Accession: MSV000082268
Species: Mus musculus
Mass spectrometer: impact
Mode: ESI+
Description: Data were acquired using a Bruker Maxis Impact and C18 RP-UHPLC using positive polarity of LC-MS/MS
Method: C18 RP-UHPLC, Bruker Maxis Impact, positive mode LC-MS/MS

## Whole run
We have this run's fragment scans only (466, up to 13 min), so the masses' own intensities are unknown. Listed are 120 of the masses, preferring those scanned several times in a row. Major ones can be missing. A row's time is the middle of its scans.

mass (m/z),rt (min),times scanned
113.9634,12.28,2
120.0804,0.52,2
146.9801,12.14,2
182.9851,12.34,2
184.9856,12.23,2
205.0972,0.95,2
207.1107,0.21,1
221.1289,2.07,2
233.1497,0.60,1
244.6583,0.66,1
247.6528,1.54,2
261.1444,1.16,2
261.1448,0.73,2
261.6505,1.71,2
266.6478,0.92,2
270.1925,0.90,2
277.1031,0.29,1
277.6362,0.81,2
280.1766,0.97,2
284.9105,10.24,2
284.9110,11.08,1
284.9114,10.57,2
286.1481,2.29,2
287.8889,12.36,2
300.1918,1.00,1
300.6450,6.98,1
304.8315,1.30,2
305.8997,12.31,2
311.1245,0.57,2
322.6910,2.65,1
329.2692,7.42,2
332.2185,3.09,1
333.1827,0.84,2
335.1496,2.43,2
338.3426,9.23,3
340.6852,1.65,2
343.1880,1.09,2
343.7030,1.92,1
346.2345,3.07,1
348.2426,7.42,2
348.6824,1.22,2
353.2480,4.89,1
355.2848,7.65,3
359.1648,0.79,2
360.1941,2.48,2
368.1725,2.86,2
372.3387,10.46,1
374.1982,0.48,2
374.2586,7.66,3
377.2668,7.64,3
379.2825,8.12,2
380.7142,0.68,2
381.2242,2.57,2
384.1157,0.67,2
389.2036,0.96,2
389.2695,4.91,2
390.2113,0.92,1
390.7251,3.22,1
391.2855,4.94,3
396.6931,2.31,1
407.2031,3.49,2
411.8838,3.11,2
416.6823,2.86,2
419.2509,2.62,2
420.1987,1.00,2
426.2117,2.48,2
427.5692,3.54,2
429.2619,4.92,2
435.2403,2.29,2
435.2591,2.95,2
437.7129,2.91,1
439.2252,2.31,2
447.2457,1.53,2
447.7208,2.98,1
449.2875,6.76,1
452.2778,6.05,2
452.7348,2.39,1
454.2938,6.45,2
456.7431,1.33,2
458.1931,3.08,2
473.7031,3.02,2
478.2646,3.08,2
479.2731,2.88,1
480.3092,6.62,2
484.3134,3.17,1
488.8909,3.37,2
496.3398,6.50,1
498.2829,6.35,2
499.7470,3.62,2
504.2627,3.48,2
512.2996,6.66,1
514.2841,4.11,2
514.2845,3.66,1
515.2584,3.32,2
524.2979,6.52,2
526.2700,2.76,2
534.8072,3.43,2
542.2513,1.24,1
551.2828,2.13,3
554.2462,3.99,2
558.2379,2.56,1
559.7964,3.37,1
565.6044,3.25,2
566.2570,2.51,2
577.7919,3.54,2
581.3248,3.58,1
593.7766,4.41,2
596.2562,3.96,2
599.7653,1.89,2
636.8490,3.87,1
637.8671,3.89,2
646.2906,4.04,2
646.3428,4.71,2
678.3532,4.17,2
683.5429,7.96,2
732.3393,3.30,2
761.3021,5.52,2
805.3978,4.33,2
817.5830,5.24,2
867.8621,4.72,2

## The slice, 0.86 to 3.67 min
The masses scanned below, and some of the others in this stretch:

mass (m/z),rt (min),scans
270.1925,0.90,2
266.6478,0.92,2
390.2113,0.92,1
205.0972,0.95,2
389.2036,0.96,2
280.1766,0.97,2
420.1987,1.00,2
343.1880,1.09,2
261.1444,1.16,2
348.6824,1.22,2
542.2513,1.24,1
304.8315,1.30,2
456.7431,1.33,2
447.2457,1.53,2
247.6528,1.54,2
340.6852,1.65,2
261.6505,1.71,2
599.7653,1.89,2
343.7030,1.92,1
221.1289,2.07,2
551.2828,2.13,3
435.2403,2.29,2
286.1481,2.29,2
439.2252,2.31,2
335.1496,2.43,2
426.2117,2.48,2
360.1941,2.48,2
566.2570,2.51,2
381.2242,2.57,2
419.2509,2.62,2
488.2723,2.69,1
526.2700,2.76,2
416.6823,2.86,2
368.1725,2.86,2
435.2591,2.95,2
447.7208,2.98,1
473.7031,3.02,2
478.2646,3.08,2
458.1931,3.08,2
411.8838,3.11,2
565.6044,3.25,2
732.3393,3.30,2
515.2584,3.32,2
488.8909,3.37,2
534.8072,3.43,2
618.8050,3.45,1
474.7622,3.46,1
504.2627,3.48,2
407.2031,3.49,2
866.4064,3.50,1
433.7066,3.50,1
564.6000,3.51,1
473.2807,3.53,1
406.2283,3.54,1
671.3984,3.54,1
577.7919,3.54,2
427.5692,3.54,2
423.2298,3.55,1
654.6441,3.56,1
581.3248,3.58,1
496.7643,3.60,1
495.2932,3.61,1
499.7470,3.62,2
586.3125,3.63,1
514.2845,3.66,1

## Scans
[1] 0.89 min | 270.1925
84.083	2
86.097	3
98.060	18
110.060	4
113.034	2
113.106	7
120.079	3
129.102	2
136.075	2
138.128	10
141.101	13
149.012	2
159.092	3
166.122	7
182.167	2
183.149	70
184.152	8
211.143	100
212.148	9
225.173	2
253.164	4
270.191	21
Likely formula C12H23N5O2 ([M+H]+, ion C12H24N5O2+). Class: Carboxylic acids and derivatives.
Peaks: m/z 98.060 C5H8NO+ loss of C7H16N4O; m/z 113.106 C6H13N2+ loss of C6H11N3O2; m/z 138.128 C9H16N+ loss of C3H8N4O2; m/z 141.101 C7H13N2O+ loss of C5H11N3O; m/z 166.122 C10H16NO+ loss of C2H8N4O; m/z 183.149 C10H19N2O+ loss of C2H5N3O; m/z 211.143 C11H19N2O2+ loss of CH5N3; m/z 253.164 C12H21N4O2+ loss of NH3; m/z 270.191 precursor
Chance of each structure for C12H23N5O2 [M+H]+: cyclo(L-Leu-Arg), CC(C)CC1NC(=O)C(CCCNC(=N)N)NC1=O, p=0.44; CCC(C)C1NC(=O)C(CCCNC(=N)N)NC1=O (in silico), p=0.07; none of these, p=0.49

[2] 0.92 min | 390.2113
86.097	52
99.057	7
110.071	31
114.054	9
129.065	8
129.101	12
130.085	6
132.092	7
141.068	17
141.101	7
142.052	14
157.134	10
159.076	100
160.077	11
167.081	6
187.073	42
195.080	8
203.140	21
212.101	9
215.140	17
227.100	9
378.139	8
Best ion formula, uncertain: C17H29N5NaO4+. This ion alone may not settle the call.
Peaks: m/z 86.097 C5H12N+; m/z 110.071 C5H8N3+; m/z 129.065 C5H9N2O2+; m/z 130.085 C6H12NO2+; m/z 142.052 C9H6N2+•; m/z 157.134 C8H17N2O+; m/z 159.076 C6H11N2O3+; m/z 167.081 C8H11N2O2+; m/z 187.073 C10H12NaO2+; m/z 195.080 C14H11O+; m/z 203.140 C12H20NaO+ loss of C5H9N5O3; m/z 215.140 C13H20NaO+ loss of C4H9N5O3; m/z 227.100 C8H16N2NaO4+ loss of C9H13N3

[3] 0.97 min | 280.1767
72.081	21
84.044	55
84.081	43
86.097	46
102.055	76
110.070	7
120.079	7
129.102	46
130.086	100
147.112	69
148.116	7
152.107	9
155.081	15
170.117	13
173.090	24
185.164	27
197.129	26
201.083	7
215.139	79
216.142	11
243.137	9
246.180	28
Fragments with one fitting formula: 147.112 C6H15N2O2+, 130.086 C6H12NO2+, 102.055 C4H8NO2+, 86.097 C5H12N+, 84.081 C5H10N+, 72.081 C4H10N+.

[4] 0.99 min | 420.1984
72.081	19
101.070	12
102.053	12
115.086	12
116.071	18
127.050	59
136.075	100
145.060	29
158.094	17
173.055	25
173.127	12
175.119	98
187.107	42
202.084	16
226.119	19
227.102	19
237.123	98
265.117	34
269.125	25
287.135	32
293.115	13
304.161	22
Fragments with one fitting formula: 173.055 C6H9N2O4+, 145.060 C5H9N2O3+, 136.075 C8H10NO+, 127.050 C5H7N2O2+, 115.086 C5H11N2O+, 101.070 C4H9N2O+, 72.081 C4H10N+.

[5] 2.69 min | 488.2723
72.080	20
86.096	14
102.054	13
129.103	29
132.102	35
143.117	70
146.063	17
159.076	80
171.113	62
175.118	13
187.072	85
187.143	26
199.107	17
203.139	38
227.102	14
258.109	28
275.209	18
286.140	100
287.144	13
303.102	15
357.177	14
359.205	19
Likely formula C21H37N5O8 ([M+H]+, ion C21H38N5O8+).
Peaks: m/z 72.080 C4H10N+; m/z 86.096 C5H12N+; m/z 102.054 C4H8NO2+; m/z 132.102 C6H14NO2+; m/z 143.117 C7H15N2O+; m/z 159.076 C6H11N2O3+; m/z 171.113 C8H15N2O2+; m/z 175.118 C6H15N4O2+; m/z 187.072 C7H11N2O4+; m/z 187.143 C9H19N2O2+; m/z 199.107 C9H15N2O3+; m/z 203.139 C9H19N2O3+; m/z 227.102 C10H15N2O4+; m/z 258.109 C10H16N3O5+; m/z 359.205 C18H31O7+ loss of C3H7N5O

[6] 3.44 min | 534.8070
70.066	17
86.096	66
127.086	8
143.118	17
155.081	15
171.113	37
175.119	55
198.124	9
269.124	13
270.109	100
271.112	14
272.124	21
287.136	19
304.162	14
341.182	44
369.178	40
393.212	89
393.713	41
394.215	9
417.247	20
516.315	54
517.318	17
Fragments with one fitting formula: 155.081 C7H11N2O2+, 143.118 C7H15N2O+, 127.086 C6H11N2O+, 86.096 C5H12N+, 70.066 C4H8N+.

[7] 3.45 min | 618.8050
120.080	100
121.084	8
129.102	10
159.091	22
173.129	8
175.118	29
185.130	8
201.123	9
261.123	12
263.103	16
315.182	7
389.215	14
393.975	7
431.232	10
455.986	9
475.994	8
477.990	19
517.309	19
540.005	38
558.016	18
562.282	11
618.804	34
Fragments with one fitting formula: 159.091 C10H11N2+.

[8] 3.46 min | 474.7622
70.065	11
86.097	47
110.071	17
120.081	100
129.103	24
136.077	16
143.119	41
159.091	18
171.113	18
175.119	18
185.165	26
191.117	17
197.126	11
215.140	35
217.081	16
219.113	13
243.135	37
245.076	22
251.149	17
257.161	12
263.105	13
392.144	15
Fragments with one fitting formula: 159.091 C10H11N2+, 110.071 C5H8N3+, 86.097 C5H12N+, 70.065 C4H8N+.

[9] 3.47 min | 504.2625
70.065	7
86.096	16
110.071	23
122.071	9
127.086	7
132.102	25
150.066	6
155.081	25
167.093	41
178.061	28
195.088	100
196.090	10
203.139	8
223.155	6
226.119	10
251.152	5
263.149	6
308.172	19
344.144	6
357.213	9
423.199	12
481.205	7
Fragments with one fitting formula: 155.081 C7H11N2O2+, 132.102 C6H14NO2+, 110.071 C5H8N3+, 86.096 C5H12N+, 70.065 C4H8N+.

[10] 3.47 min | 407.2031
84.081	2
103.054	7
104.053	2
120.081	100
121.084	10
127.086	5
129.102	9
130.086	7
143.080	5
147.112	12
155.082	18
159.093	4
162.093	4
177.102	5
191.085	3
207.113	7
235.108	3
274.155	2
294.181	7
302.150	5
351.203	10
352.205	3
Fragments with one fitting formula: 147.112 C6H15N2O2+, 103.054 C8H7+.

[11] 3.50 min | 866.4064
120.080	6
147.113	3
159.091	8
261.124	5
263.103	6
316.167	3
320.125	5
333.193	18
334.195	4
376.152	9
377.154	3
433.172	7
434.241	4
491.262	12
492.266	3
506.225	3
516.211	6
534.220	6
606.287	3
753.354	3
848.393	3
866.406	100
Best ion formula, uncertain: C41H56N9O12+.
Peaks: m/z 147.113 C6H15N2O2+; m/z 159.091 C10H11N2+; m/z 261.124 C14H17N2O3+; m/z 263.103 C14H11N6+; m/z 848.393 C41H54N9O11+ loss of H2O; m/z 866.406 precursor

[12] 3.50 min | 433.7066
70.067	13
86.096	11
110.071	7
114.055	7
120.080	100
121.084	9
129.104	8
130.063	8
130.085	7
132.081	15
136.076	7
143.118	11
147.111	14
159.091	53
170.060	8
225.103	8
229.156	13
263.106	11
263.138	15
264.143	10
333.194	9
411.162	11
Fragments with one fitting formula: 159.091 C10H11N2+, 143.118 C7H15N2O+, 132.081 C9H10N+, 114.055 C5H8NO2+, 110.071 C5H8N3+, 86.096 C5H12N+.

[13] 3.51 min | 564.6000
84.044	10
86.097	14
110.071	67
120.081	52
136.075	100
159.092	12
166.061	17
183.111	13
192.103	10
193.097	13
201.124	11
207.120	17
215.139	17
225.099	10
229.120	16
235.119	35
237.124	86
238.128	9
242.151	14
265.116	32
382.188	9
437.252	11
Fragments with one fitting formula: 84.044 C4H6NO+.

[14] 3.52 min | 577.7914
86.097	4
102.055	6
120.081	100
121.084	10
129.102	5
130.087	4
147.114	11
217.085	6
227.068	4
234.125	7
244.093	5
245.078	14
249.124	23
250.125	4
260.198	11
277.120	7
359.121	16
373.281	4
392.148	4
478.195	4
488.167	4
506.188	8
Fragments with one fitting formula: 102.055 C4H8NO2+.

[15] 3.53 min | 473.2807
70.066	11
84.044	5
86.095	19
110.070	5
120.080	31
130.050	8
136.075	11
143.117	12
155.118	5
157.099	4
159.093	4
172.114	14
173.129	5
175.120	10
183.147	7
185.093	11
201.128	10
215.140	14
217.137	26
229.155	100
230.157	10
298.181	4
Likely formula C22H40N4O5S ([M+H]+, ion C22H41N4O5S+). This scan alone may not settle the call.
Peaks: m/z 70.066 C4H8N+; m/z 84.044 C4H6NO+; m/z 86.095 C5H12N+; m/z 110.070 C5H8N3+; m/z 130.050 C5H8NO3+; m/z 136.075 C8H10NO+; m/z 143.117 C7H15N2O+; m/z 155.118 C8H15N2O+; m/z 172.114 C9H18NS+; m/z 173.129 C8H17N2O2+; m/z 201.128 C14H17O+; m/z 217.137 C10H21N2OS+; m/z 229.155 C11H21N2O3+

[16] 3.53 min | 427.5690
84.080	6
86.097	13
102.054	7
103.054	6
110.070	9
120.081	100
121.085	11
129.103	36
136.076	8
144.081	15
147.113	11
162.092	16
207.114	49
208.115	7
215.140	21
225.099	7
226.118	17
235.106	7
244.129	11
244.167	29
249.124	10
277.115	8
Fragments with one fitting formula: 147.113 C6H15N2O2+, 144.081 C10H10N+, 136.076 C8H10NO+, 110.070 C5H8N3+, 103.054 C8H7+, 102.054 C4H8NO2+, 84.080 C5H10N+.

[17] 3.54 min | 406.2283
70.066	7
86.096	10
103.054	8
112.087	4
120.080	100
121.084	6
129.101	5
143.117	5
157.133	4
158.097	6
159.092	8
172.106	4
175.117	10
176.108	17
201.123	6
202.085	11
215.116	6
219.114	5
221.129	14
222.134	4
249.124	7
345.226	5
Fragments with one fitting formula: 103.054 C8H7+, 86.096 C5H12N+, 70.066 C4H8N+.

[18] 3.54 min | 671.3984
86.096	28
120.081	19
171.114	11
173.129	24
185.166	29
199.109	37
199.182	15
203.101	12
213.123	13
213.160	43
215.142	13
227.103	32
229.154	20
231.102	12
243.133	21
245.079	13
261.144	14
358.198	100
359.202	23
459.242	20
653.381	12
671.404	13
Likely formula C31H54N6O10 ([M+H]+, ion C31H55N6O10+).
Peaks: m/z 86.096 C5H12N+; m/z 199.109 C12H13N3+•; m/z 213.123 C10H17N2O3+; m/z 213.160 C11H21N2O2+; m/z 215.142 C15H19O+; m/z 229.154 C11H21N2O3+; m/z 231.102 C14H15O3+; m/z 245.079 C14H13O4+; m/z 261.144 C11H21N2O5+; m/z 459.242 C20H35N4O8+

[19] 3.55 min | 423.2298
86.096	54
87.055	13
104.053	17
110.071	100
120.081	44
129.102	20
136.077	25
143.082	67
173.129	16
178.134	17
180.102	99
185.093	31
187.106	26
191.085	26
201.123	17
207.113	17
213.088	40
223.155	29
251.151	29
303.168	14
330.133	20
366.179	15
Fragments with one fitting formula: 87.055 C3H7N2O+, 86.096 C5H12N+.

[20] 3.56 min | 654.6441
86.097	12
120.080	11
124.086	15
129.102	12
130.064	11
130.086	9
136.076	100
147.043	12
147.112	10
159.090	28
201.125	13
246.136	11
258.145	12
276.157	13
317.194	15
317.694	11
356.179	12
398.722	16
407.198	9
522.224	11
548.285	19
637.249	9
Fragments with one fitting formula: 147.112 C6H15N2O2+, 136.076 C8H10NO+, 124.086 C6H10N3+, 86.097 C5H12N+.

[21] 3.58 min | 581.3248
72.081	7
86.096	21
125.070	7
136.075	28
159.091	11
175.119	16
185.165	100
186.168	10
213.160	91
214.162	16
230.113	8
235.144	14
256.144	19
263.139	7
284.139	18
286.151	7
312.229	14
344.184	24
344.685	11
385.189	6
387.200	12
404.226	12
Fragments with one fitting formula: 159.091 C10H11N2+, 86.096 C5H12N+, 72.081 C4H10N+.

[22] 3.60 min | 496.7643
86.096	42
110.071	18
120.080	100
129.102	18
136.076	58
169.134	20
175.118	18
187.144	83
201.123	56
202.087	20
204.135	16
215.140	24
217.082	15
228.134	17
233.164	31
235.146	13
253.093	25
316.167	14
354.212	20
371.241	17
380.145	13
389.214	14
Fragments with one fitting formula: 136.076 C8H10NO+, 110.071 C5H8N3+, 86.096 C5H12N+.

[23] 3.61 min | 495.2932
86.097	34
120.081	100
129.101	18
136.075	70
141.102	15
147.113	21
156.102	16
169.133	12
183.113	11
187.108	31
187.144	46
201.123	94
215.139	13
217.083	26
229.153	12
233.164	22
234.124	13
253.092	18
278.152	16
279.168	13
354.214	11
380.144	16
Fragments with one fitting formula: 156.102 C8H14NO2+, 141.102 C7H13N2O+, 86.097 C5H12N+.

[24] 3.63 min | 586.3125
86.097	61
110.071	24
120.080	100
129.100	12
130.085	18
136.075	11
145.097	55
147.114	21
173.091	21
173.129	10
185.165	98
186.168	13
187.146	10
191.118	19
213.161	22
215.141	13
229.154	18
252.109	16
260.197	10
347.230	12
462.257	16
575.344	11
Fragments with one fitting formula: 173.091 C7H13N2O3+, 145.097 C6H13N2O2+, 136.075 C8H10NO+, 110.071 C5H8N3+, 86.097 C5H12N+.

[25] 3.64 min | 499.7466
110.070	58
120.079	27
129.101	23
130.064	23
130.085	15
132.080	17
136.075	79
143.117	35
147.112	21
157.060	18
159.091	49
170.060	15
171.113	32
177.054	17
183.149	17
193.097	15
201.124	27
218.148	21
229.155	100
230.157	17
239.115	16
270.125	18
Fragments with one fitting formula: 171.113 C8H15N2O2+, 159.091 C10H11N2+, 157.060 C6H9N2O3+, 147.112 C6H15N2O2+, 132.080 C9H10N+, 130.064 C9H8N+.

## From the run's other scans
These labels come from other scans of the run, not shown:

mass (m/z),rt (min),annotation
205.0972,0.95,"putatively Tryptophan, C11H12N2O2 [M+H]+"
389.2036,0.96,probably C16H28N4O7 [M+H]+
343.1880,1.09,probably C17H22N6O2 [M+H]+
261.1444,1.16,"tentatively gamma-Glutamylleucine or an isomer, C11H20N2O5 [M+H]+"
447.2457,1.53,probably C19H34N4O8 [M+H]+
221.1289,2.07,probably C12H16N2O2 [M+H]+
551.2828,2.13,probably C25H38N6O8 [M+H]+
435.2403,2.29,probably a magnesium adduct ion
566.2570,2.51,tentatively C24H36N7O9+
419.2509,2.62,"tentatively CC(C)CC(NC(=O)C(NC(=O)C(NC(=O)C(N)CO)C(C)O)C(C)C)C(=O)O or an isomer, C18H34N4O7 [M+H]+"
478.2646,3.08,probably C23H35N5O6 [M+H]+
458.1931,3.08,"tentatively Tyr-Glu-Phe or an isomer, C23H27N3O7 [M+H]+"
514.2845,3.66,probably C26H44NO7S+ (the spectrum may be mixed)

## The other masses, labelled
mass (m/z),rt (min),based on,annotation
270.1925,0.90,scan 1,probably C12H23N5O2 [M+H]+
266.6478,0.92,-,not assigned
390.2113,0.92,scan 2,tentatively C17H29N5NaO4+
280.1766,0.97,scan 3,not assigned
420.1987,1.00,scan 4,not assigned
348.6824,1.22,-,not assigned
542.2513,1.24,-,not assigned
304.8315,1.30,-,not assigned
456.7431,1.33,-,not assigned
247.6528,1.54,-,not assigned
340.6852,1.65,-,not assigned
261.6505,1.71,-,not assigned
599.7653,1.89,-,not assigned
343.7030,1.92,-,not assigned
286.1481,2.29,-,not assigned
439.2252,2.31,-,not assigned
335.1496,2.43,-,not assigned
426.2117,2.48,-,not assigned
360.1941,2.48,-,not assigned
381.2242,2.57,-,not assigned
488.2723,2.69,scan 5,probably C21H37N5O8 [M+H]+
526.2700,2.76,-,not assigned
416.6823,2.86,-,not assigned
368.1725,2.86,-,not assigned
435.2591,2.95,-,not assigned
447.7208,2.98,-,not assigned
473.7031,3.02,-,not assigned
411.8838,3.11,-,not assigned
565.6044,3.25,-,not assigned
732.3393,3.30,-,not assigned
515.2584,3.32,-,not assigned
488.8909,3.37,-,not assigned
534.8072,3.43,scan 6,not assigned
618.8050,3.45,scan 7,not assigned
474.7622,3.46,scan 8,not assigned
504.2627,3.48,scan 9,not assigned
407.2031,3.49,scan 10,not assigned
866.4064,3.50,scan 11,tentatively C41H56N9O12+
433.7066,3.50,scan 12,not assigned
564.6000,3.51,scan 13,not assigned
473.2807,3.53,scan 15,probably C22H40N4O5S [M+H]+
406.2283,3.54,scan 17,not assigned
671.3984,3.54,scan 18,probably C31H54N6O10 [M+H]+
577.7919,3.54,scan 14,not assigned
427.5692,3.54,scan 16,not assigned
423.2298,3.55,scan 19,not assigned
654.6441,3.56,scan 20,not assigned
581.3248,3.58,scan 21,not assigned
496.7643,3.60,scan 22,not assigned
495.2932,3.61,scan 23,not assigned
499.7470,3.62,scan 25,not assigned
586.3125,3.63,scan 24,not assigned